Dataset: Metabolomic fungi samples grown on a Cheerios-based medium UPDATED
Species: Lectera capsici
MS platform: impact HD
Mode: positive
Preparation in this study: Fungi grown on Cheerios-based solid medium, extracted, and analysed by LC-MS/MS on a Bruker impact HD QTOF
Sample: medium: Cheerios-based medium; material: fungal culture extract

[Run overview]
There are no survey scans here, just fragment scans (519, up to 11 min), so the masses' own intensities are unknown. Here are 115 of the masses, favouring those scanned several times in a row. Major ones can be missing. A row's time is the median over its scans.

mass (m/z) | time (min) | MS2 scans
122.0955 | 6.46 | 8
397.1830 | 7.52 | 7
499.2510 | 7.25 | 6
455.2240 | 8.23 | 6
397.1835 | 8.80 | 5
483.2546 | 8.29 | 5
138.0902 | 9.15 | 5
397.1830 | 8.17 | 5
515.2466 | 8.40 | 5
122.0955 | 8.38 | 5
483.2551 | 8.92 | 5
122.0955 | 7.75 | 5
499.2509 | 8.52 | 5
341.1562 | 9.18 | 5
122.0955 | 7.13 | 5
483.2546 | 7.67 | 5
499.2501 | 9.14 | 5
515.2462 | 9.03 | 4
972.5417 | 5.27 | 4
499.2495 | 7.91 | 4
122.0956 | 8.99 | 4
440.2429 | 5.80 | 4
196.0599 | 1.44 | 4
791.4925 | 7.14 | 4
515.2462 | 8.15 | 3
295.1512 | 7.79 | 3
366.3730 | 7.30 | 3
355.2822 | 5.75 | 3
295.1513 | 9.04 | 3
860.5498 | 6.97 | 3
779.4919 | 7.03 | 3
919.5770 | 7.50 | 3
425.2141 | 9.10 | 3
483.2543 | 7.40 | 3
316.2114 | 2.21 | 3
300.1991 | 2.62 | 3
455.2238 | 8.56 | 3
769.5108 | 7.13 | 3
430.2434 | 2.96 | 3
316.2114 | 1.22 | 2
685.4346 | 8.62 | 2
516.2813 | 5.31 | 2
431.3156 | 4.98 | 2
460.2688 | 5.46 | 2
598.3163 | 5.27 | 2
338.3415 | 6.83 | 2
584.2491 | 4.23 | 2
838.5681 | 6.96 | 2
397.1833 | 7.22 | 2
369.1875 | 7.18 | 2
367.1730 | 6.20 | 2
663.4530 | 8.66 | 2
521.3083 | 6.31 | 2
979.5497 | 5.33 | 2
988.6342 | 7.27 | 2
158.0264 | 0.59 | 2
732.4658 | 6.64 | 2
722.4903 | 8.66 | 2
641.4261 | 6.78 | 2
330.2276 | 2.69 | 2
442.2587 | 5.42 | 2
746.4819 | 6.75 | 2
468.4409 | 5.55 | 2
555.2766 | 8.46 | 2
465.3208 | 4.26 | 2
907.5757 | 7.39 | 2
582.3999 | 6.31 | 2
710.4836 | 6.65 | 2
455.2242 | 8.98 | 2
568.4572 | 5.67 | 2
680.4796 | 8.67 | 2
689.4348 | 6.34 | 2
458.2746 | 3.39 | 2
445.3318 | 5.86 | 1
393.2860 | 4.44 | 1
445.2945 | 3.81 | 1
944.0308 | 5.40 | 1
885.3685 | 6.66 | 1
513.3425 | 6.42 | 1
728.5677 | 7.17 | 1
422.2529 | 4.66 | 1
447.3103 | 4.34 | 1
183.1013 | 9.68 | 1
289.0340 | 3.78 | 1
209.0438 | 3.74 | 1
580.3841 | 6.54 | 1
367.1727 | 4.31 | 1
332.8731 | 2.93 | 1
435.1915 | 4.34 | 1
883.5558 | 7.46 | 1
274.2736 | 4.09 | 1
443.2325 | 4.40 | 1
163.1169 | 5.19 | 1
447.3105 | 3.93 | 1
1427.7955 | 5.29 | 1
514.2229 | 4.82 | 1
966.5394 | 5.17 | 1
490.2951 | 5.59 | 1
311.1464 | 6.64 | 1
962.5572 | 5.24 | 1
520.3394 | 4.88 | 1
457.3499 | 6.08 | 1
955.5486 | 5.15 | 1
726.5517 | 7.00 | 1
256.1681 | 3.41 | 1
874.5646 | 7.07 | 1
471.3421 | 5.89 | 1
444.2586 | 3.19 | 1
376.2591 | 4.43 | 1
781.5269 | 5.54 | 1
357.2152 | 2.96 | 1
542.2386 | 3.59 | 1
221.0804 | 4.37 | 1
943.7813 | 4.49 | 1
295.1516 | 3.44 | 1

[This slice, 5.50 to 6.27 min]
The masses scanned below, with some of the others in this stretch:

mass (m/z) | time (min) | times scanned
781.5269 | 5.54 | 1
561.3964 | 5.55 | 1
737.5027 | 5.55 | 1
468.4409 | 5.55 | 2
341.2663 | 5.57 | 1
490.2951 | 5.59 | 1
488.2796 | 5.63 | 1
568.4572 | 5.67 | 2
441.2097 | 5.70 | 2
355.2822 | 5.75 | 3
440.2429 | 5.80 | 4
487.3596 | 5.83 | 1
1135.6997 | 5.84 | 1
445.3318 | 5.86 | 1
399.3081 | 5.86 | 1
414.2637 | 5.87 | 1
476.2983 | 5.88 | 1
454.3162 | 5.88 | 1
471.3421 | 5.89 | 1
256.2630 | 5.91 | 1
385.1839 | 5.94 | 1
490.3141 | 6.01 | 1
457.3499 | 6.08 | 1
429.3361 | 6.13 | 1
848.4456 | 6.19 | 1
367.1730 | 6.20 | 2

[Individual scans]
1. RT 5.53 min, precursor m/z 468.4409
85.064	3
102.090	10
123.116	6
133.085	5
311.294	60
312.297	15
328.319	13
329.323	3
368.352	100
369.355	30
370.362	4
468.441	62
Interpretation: [M+H]+ of C29H57NO3; a weak lead is CCCCCCCCCCCCCCCCCC(=O)OCCN1C(C)(C)CC(O)CC1(C)C or something close to it. Estimated probability 0.62.
Peak assignments:
  468.441: C29H58NO3+ precursor
  368.352: C23H46NO2+
  328.319: C20H42NO2+
  311.294: C20H39O2+
  123.116: C9H15+
  102.090: C5H12NO+

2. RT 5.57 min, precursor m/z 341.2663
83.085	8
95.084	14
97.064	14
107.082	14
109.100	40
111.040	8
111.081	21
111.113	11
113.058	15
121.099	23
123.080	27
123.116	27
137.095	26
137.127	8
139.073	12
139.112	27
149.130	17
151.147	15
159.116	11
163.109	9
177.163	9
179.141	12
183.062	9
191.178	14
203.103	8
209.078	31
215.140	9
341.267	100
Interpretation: Tentative composition C20H37O4+. This scan alone may not settle the call. Estimated probability 0.79.
Peak assignments:
  341.267: C20H37O4+ precursor
  191.178: C14H23+
  177.163: C13H21+
  159.116: C12H15+
  151.147: C11H19+
  139.112: C9H15O+
  137.095: C9H13O+
  123.116: C9H15+
  113.058: C6H9O2+
  109.100: C8H13+
  97.064: C6H9O+
  95.084: C7H11+
  83.085: C6H11+

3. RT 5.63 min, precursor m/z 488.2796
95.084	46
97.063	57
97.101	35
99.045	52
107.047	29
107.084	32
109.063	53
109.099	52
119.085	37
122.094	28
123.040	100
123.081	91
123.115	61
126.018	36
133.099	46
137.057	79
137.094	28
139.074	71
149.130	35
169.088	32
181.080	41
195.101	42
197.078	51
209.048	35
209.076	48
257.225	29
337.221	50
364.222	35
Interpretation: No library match. No formula scored well. Low-mass fragments fit 126.018 C5H4NO3+, 119.085 C9H11+, 97.101 C7H13+.

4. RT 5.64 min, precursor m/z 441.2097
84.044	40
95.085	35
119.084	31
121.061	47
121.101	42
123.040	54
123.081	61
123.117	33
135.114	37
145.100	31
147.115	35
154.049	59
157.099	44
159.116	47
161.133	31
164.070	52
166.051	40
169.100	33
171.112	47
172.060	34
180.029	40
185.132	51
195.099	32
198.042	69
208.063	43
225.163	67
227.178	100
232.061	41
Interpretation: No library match. No formula scored well. Low-mass fragments fit 169.100 C13H13+, 159.116 C12H15+, 145.100 C11H13+, 123.117 C9H15+, 121.101 C9H13+, 95.085 C7H11+, 84.044 C4H6NO+.

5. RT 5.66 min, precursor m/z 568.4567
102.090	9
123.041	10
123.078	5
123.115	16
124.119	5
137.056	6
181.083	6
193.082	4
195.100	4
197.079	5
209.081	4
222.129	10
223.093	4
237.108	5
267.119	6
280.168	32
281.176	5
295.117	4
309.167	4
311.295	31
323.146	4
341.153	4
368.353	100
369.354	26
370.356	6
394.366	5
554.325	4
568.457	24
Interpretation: Likely formula C33H61NO6 ([M+H]+, ion C33H62NO6+). Estimated probability 0.78.
Peak assignments:
  568.457: C33H62NO6+ precursor
  394.366: C25H48NO2+
  368.353: C23H46NO2+
  311.295: C20H39O2+
  280.168: C19H22NO+
  197.079: C10H13O4+
  102.090: C5H12NO+
Structure candidates for C33H61NO6 [M+H]+, most likely first:
  CCCCCCCCCCCCCCCCCC(=O)OCCN1C(C)(C)CC(OC(=O)CCC(=O)O)CC1(C)C (in silico), p=0.21
  none of these, p=0.79

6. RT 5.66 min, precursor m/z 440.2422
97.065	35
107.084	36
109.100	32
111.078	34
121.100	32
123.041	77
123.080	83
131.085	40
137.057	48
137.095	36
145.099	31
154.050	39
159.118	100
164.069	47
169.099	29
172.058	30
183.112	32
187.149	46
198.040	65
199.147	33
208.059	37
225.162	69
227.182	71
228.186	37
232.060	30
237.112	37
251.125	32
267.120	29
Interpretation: Tentative composition C26H34NO5+. This scan alone may not settle the call. Estimated probability 0.75.
Peak assignments:
  267.120: C14H19O5+
  251.125: C14H19O4+
  232.060: C12H10NO4+
  228.186: C17H24+•
  225.162: C17H21+
  208.059: C10H10NO4+
  199.147: C15H19+
  169.099: C13H13+
  164.069: C9H10NO2+
  145.099: C11H13+
  137.095: C9H13O+
  131.085: C10H11+
  121.100: C9H13+
  109.100: C8H13+
  107.084: C8H11+
  97.065: C6H9O+

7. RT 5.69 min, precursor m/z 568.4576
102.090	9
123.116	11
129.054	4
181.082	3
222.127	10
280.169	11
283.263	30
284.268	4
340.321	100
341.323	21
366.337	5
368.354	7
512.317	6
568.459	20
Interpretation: Likely formula C33H61NO6 ([M+H]+, ion C33H62NO6+). This scan alone may not settle the call. Estimated probability 0.79.
Peak assignments:
  568.459: C33H62NO6+ precursor
  366.337: C23H44NO2+
  340.321: C21H42NO2+
  283.263: C18H35O2+
  280.169: C19H22NO+
  222.127: C16H16N+
  123.116: C9H15+
  102.090: C5H12NO+
Structure candidates for C33H61NO6 [M+H]+, most likely first:
  CCCCCCCCCCCCCCCCCC(=O)OCCN1C(C)(C)CC(OC(=O)CCC(=O)O)CC1(C)C (in silico), p=0.15
  none of these, p=0.85

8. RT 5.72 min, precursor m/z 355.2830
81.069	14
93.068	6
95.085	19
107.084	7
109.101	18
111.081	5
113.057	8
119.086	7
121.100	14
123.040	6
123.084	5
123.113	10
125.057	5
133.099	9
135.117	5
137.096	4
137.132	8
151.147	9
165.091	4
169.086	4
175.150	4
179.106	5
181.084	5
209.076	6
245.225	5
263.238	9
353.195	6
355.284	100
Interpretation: Likely the lipid MG 18:2 (C21H38O4, [M+H]+). Estimated probability 0.82.
Peak assignments:
  355.284: C21H39O4+ precursor
  245.225: C18H29+
  179.106: C11H15O2+
  169.086: C9H13O3+
  165.091: C10H13O2+
  151.147: C11H19+
  137.132: C10H17+
  137.096: C9H13O+
  135.117: C10H15+
  121.100: C9H13+
  119.086: C9H11+
  109.101: C8H13+
  107.084: C8H11+
  95.085: C7H11+
  81.069: C6H9+

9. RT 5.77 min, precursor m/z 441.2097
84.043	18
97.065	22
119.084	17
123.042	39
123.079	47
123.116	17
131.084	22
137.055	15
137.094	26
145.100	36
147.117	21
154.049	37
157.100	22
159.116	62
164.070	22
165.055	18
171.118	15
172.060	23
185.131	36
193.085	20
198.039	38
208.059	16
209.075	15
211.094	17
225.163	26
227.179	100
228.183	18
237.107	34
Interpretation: Tentative composition C20H34NaO9+. The call may need more than this one scan. Estimated probability 0.62.
Peak assignments:
  227.179: C17H23+
  225.163: C17H21+
  193.085: C11H13O3+
  185.131: C14H17+
  165.055: C9H9O3+
  159.116: C12H15+
  157.100: C12H13+
  147.117: C11H15+
  145.100: C11H13+
  123.116: C9H15+
  97.065: C6H9O+

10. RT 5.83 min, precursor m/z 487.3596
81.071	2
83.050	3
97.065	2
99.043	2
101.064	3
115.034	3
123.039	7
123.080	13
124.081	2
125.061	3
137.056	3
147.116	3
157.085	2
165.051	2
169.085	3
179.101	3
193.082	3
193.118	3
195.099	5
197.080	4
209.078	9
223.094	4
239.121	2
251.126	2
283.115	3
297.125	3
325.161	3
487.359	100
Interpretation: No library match. No formula scored well. Low-mass fragments fit 147.116 C11H15+, 97.065 C6H9O+, 83.050 C5H7O+.

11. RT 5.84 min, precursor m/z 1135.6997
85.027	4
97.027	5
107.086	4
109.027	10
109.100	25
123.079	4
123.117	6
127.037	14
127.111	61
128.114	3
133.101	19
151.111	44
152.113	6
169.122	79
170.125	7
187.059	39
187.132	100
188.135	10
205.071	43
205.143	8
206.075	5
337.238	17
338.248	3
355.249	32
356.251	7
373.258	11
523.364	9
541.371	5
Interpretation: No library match. No formula scored well. Low-mass fragments fit 133.101 C10H13+, 123.117 C9H15+, 109.100 C8H13+.

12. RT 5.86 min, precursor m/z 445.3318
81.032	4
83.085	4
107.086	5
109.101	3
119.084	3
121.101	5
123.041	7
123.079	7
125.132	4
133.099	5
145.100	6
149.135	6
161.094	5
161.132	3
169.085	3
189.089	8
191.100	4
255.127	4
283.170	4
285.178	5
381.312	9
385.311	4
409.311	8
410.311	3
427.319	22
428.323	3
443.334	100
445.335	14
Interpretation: Likely formula C28H44O4 ([M+H]+, ion C28H45O4+). Some main peaks are unassigned, so the spectrum may be mixed.

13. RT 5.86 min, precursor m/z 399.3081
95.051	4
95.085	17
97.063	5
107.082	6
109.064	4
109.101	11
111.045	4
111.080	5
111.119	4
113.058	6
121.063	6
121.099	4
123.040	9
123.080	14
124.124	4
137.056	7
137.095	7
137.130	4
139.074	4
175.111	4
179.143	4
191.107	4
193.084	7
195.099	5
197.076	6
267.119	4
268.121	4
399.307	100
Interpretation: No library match. No formula scored well. Low-mass fragments fit 109.101 C8H13+, 95.085 C7H11+.

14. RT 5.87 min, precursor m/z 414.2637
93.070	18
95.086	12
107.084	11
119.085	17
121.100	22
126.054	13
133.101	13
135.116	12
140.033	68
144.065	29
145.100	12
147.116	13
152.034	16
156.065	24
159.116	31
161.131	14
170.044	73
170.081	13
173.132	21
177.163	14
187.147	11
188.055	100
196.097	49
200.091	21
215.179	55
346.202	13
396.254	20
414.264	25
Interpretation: Likely formula C25H35NO4 ([M+H]+, ion C25H36NO4+). Estimated probability 0.99.
Peak assignments:
  414.264: C25H36NO4+ precursor
  396.254: C25H34NO3+ (H2O lost)
  346.202: C20H28NO4+ (C5H8 lost)
  215.179: C16H23+
  200.091: C9H14NO4+
  196.097: C10H14NO3+
  187.147: C14H19+
  177.163: C13H21+
  173.132: C13H17+
  170.081: C8H12NO3+
  170.044: C7H8NO4+
  161.131: C12H17+
  159.116: C12H15+
  156.065: C7H10NO3+
  152.034: C7H6NO3+
  147.116: C11H15+
  145.100: C11H13+
  144.065: C6H10NO3+
  140.033: C6H6NO3+
  135.116: C10H15+
  133.101: C10H13+
  126.054: C6H8NO2+
  121.100: C9H13+
  119.085: C9H11+
  107.084: C8H11+
  95.086: C7H11+
  93.070: C7H9+
Structure candidates for C25H35NO4 [M+H]+, most likely first:
  Phomasetin, CC=CC=CC1C(C)=CC2CC(C)CCC2C1(C)C(O)=C1C(=O)C(CO)N(C)C1=O, p=0.48
  Coniosetin, CC=CC=CC1C(C)=CC2CC(C)CCC2C1(C)C(O)=C1C(=O)C(C(C)O)N=C1O, p=0.16
  none of these, p=0.36

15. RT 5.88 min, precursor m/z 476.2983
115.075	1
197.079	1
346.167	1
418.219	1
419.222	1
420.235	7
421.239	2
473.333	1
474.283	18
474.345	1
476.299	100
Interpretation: Tentative composition C25H43NNaO6+. This scan alone may not settle the call.

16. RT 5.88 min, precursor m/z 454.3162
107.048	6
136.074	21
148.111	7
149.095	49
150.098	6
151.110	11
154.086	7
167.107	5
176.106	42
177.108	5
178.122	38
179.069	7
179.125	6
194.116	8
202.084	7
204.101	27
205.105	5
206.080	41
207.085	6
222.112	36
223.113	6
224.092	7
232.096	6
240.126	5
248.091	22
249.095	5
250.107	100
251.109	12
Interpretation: Tentative composition C25H44NO6+. This ion alone may not settle the call. Estimated probability 0.59.
Peak assignments:
  248.091: C13H14NO4+
  232.096: C13H14NO3+
  224.092: C11H14NO4+
  222.112: C12H16NO3+
  206.080: C11H12NO3+
  204.101: C12H14NO2+
  202.084: C12H12NO2+
  194.116: C11H16NO2+
  179.069: C10H11O3+
  178.122: C11H16NO+
  176.106: C11H14NO+
  167.107: C10H15O2+
  154.086: C8H12NO2+
  151.110: C10H15O+
  149.095: C10H13O+
  148.111: C10H14N+
  136.074: C8H10NO+
  107.048: C7H7O+

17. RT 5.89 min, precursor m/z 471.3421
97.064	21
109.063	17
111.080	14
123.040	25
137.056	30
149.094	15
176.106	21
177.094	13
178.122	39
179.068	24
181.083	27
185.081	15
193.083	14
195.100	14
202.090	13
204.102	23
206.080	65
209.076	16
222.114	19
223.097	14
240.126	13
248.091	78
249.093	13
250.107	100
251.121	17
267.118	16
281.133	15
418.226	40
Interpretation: Tentative composition C25H47N2O6+. This ion alone may not settle the call. Estimated probability 0.73.
Peak assignments:
  251.121: C9H19N2O6+
  250.107: C13H16NO4+
  248.091: C13H14NO4+
  240.126: C15H16N2O+•
  223.097: C12H15O4+
  222.114: C15H14N2+•
  206.080: C11H12NO3+
  204.102: C12H14NO2+
  195.100: C11H15O3+
  185.081: C9H13O4+
  179.068: C10H11O3+
  178.122: C11H16NO+
  176.106: C11H14NO+
  149.094: C10H13O+
  111.080: C7H11O+
  97.064: C6H9O+

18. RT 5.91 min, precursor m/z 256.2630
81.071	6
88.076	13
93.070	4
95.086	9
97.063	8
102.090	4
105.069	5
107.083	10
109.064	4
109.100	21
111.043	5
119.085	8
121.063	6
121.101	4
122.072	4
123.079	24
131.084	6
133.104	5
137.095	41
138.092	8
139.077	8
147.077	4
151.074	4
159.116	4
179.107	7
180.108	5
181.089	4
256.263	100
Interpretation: Ion formula C16H34NO+; adduct and structure open.

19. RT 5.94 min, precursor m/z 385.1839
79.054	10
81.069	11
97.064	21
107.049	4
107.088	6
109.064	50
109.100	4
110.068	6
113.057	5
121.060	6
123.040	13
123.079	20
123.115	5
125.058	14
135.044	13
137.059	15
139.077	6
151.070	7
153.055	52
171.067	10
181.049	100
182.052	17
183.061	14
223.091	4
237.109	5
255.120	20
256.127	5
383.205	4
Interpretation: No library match. No formula scored well. Low-mass fragments fit 81.069 C6H9+, 79.054 C6H7+.

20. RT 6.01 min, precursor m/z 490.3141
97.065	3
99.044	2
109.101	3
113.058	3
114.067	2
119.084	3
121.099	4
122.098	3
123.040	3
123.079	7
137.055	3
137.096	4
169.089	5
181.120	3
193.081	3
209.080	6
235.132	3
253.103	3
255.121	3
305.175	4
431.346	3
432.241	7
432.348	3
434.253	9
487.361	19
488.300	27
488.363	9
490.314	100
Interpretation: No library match. No formula scored well. Low-mass fragments fit 137.096 C9H13O+, 119.084 C9H11+, 109.101 C8H13+, 99.044 C5H7O2+, 97.065 C6H9O+.

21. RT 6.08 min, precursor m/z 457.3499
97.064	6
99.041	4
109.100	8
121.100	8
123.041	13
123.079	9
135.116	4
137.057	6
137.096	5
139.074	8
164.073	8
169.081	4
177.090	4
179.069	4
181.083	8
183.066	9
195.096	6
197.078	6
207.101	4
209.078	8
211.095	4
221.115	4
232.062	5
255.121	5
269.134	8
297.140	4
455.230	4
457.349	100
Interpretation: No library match. No formula scored well. Low-mass fragments fit 137.096 C9H13O+, 135.116 C10H15+.

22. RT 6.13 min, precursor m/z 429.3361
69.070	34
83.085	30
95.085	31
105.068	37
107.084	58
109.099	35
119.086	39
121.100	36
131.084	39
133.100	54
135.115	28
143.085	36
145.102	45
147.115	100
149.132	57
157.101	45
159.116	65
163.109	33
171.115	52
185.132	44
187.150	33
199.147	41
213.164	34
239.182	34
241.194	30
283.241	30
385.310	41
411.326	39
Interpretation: Likely formula C28H44O3 ([M+H]+, ion C28H45O3+). Estimated probability 0.75.
Peak assignments:
  411.326: C28H43O2+ (H2O lost)
  385.310: C26H41O2+ (C2H4O lost)
  283.241: C21H31+
  241.194: C18H25+
  213.164: C16H21+
  199.147: C15H19+
  185.132: C14H17+
  171.115: C13H15+
  159.116: C12H15+
  157.101: C12H13+
  149.132: C11H17+
  147.115: C11H15+
  143.085: C11H11+
  133.100: C10H13+
  131.084: C10H11+
  121.100: C9H13+
  119.086: C9H11+
  109.099: C8H13+
  107.084: C8H11+
  95.085: C7H11+
  83.085: C6H11+
  69.070: C5H9+
Structure candidates for C28H44O3 [M+H]+, most likely first:
  Ergosterol peroxide, CC(C)C(C)C=CC(C)C1CCC2C1(C)CCC1C23C=CC2(CC(O)CCC12C)OO3, p=0.20
  1alpha,25-dihydroxyvitamin D2, C=C1C(=CC=C2CCCC3(C)C2CCC3C(C)C=CC(C)C(C)(C)O)CC(O)CC1O, p=0.06
  3beta,5alpha-dihydroxyergosta-7,22-dien-6-one, CC(C)C(C)C=CC(C)C1CCC2C3=CC(=O)C4(O)CC(O)CCC4(C)C3CCC21C, p=0.04
  none of these, p=0.70

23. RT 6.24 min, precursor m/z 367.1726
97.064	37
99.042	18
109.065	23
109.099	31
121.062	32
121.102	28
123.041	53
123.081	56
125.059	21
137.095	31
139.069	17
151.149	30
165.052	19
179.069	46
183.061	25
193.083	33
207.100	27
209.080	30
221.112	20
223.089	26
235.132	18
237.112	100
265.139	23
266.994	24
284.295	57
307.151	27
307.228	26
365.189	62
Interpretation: Tentative composition C19H27O7+. This scan alone may not settle the call.

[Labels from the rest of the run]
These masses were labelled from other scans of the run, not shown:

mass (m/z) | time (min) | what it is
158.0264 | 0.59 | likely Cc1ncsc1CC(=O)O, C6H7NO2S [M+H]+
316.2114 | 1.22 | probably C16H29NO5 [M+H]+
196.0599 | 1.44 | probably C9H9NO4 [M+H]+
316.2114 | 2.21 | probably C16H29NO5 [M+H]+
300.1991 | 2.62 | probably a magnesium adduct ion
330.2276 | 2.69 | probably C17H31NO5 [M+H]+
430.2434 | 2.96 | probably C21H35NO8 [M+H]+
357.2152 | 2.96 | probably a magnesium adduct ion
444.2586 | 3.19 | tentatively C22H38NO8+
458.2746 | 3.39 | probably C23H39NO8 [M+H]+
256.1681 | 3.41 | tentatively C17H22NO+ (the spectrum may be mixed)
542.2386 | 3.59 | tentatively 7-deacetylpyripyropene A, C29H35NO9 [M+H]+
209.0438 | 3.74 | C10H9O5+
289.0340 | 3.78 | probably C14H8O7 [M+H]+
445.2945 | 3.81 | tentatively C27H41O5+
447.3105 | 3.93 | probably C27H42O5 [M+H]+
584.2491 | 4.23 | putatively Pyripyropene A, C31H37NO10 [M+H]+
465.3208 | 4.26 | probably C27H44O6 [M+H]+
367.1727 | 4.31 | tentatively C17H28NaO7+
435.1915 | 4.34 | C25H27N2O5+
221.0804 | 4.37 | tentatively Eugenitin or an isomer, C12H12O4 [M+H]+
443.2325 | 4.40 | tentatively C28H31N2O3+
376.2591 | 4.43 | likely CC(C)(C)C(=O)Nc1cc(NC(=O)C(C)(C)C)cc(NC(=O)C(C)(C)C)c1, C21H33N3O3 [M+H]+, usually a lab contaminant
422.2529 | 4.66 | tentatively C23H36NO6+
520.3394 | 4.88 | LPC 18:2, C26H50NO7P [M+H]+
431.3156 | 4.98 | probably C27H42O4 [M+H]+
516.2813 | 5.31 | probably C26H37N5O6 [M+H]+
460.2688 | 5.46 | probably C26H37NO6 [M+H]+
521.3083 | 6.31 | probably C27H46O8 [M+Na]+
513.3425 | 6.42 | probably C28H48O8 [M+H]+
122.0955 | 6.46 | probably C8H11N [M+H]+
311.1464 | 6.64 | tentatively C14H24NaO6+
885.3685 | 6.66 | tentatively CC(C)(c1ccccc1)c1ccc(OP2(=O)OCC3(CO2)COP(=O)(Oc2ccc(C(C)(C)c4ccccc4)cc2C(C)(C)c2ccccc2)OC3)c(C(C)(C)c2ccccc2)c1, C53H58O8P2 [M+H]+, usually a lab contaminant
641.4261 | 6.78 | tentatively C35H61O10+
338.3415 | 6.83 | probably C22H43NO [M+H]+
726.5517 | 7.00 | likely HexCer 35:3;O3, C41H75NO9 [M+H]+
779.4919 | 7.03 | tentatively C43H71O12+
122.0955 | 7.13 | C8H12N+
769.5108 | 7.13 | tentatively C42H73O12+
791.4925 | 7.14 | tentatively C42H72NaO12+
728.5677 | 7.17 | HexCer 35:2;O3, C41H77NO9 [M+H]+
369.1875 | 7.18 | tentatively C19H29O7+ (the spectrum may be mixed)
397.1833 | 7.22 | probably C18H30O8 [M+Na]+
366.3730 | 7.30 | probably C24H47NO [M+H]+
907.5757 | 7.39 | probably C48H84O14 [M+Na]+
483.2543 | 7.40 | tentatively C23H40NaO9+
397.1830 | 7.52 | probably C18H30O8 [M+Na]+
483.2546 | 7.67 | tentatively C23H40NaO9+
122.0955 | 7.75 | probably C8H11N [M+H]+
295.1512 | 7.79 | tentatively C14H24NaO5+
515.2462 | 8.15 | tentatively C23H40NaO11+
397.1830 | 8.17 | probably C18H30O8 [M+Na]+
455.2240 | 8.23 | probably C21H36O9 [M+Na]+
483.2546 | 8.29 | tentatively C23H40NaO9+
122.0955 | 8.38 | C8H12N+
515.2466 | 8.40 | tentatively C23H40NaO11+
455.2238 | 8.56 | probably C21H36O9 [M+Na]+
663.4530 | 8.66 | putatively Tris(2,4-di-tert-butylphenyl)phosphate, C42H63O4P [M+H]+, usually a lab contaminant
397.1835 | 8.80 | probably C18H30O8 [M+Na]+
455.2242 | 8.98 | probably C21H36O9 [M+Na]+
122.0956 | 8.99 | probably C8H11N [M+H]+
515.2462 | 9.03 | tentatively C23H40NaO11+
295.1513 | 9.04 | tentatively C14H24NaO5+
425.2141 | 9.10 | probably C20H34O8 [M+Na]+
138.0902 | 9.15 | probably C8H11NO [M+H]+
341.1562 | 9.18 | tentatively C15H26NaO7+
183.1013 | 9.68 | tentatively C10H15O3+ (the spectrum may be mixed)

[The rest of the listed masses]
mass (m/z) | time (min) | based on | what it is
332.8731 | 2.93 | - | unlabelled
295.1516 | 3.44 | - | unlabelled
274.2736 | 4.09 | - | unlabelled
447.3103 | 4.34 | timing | probably [M+H-H2O]+ of the molecule that gives 465.3208 (C27H44O6)
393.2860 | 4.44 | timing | probably [M+NH4]+ of the molecule that gives 376.2591 (C21H33N3O3), usually a lab contaminant
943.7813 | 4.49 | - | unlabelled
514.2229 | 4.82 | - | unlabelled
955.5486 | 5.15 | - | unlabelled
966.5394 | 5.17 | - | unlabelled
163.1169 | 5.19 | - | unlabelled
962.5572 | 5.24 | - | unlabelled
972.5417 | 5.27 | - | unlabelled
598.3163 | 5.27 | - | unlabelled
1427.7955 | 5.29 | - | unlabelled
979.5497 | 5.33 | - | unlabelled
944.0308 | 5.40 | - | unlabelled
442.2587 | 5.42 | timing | probably [M+H-H2O]+ of the molecule that gives 460.2688 (C26H37NO6)
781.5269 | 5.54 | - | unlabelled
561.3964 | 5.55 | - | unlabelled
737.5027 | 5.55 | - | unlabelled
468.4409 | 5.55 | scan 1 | tentatively CCCCCCCCCCCCCCCCCC(=O)OCCN1C(C)(C)CC(O)CC1(C)C or an isomer, C29H57NO3 [M+H]+, usually a lab contaminant
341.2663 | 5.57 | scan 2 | tentatively C20H37O4+
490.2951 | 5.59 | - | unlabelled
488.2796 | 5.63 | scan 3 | unlabelled
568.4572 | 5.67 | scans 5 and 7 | probably C33H61NO6 [M+H]+
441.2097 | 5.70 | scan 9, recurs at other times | tentatively C20H34NaO9+ (perhaps background, or a peak's tail)
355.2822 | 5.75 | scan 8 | likely MG 18:2, C21H38O4 [M+H]+
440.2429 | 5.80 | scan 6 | tentatively C26H34NO5+
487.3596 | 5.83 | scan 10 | unlabelled
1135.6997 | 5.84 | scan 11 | unlabelled
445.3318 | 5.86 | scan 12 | probably C28H44O4 [M+H]+ (the spectrum may be mixed)
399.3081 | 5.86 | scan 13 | unlabelled
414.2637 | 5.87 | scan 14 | probably C25H35NO4 [M+H]+
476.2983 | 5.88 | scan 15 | tentatively C25H43NNaO6+
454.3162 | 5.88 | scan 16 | tentatively C25H44NO6+
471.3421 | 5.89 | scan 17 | tentatively C25H47N2O6+
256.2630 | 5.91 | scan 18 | probably C16H34NO+
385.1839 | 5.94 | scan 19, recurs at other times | unlabelled (perhaps background, or a peak's tail)
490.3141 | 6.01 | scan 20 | unlabelled
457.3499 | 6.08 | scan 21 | unlabelled
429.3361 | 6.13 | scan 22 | probably C28H44O3 [M+H]+
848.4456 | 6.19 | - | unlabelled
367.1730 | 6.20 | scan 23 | tentatively C19H27O7+
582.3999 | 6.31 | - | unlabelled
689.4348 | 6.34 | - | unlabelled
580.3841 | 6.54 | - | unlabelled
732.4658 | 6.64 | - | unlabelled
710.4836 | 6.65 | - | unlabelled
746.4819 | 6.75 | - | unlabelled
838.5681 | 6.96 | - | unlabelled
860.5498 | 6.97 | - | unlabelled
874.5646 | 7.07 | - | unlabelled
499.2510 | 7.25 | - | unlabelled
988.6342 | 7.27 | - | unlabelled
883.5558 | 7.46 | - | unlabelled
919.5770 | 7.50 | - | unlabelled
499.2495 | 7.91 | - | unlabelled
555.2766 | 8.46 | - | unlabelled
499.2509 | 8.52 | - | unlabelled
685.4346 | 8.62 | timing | probably [M+Na]+ of the molecule that gives 663.4530 (putatively Tris(2,4-di-tert-butylphenyl)phosphate), usually a lab contaminant
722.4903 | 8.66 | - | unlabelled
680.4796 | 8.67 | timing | probably [M+NH4]+ of the molecule that gives 663.4530 (putatively Tris(2,4-di-tert-butylphenyl)phosphate), usually a lab contaminant
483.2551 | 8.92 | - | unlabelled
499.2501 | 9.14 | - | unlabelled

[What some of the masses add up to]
- At 4.26 min, 2 masses probably come from one molecule, C27H44O6: 465.3208 [M+H]+ and 447.3103 [M+H-H2O]+.
- At 4.43 min, 2 masses probably come from one molecule, likely CC(C)(C)C(=O)Nc1cc(NC(=O)C(C)(C)C)cc(NC(=O)C(C)(C)C)c1 (C21H33N3O3), usually a lab contaminant: 376.2591 [M+H]+ and 393.2860 [M+NH4]+.
- At 5.46 min, 2 masses probably come from one molecule, C26H37NO6: 460.2688 [M+H]+ and 442.2587 [M+H-H2O]+.
- At 8.66 min, 3 masses probably come from one molecule, putatively Tris(2,4-di-tert-butylphenyl)phosphate (C42H63O4P), usually a lab contaminant: 663.4530 [M+H]+, 685.4346 [M+Na]+ and 680.4796 [M+NH4]+.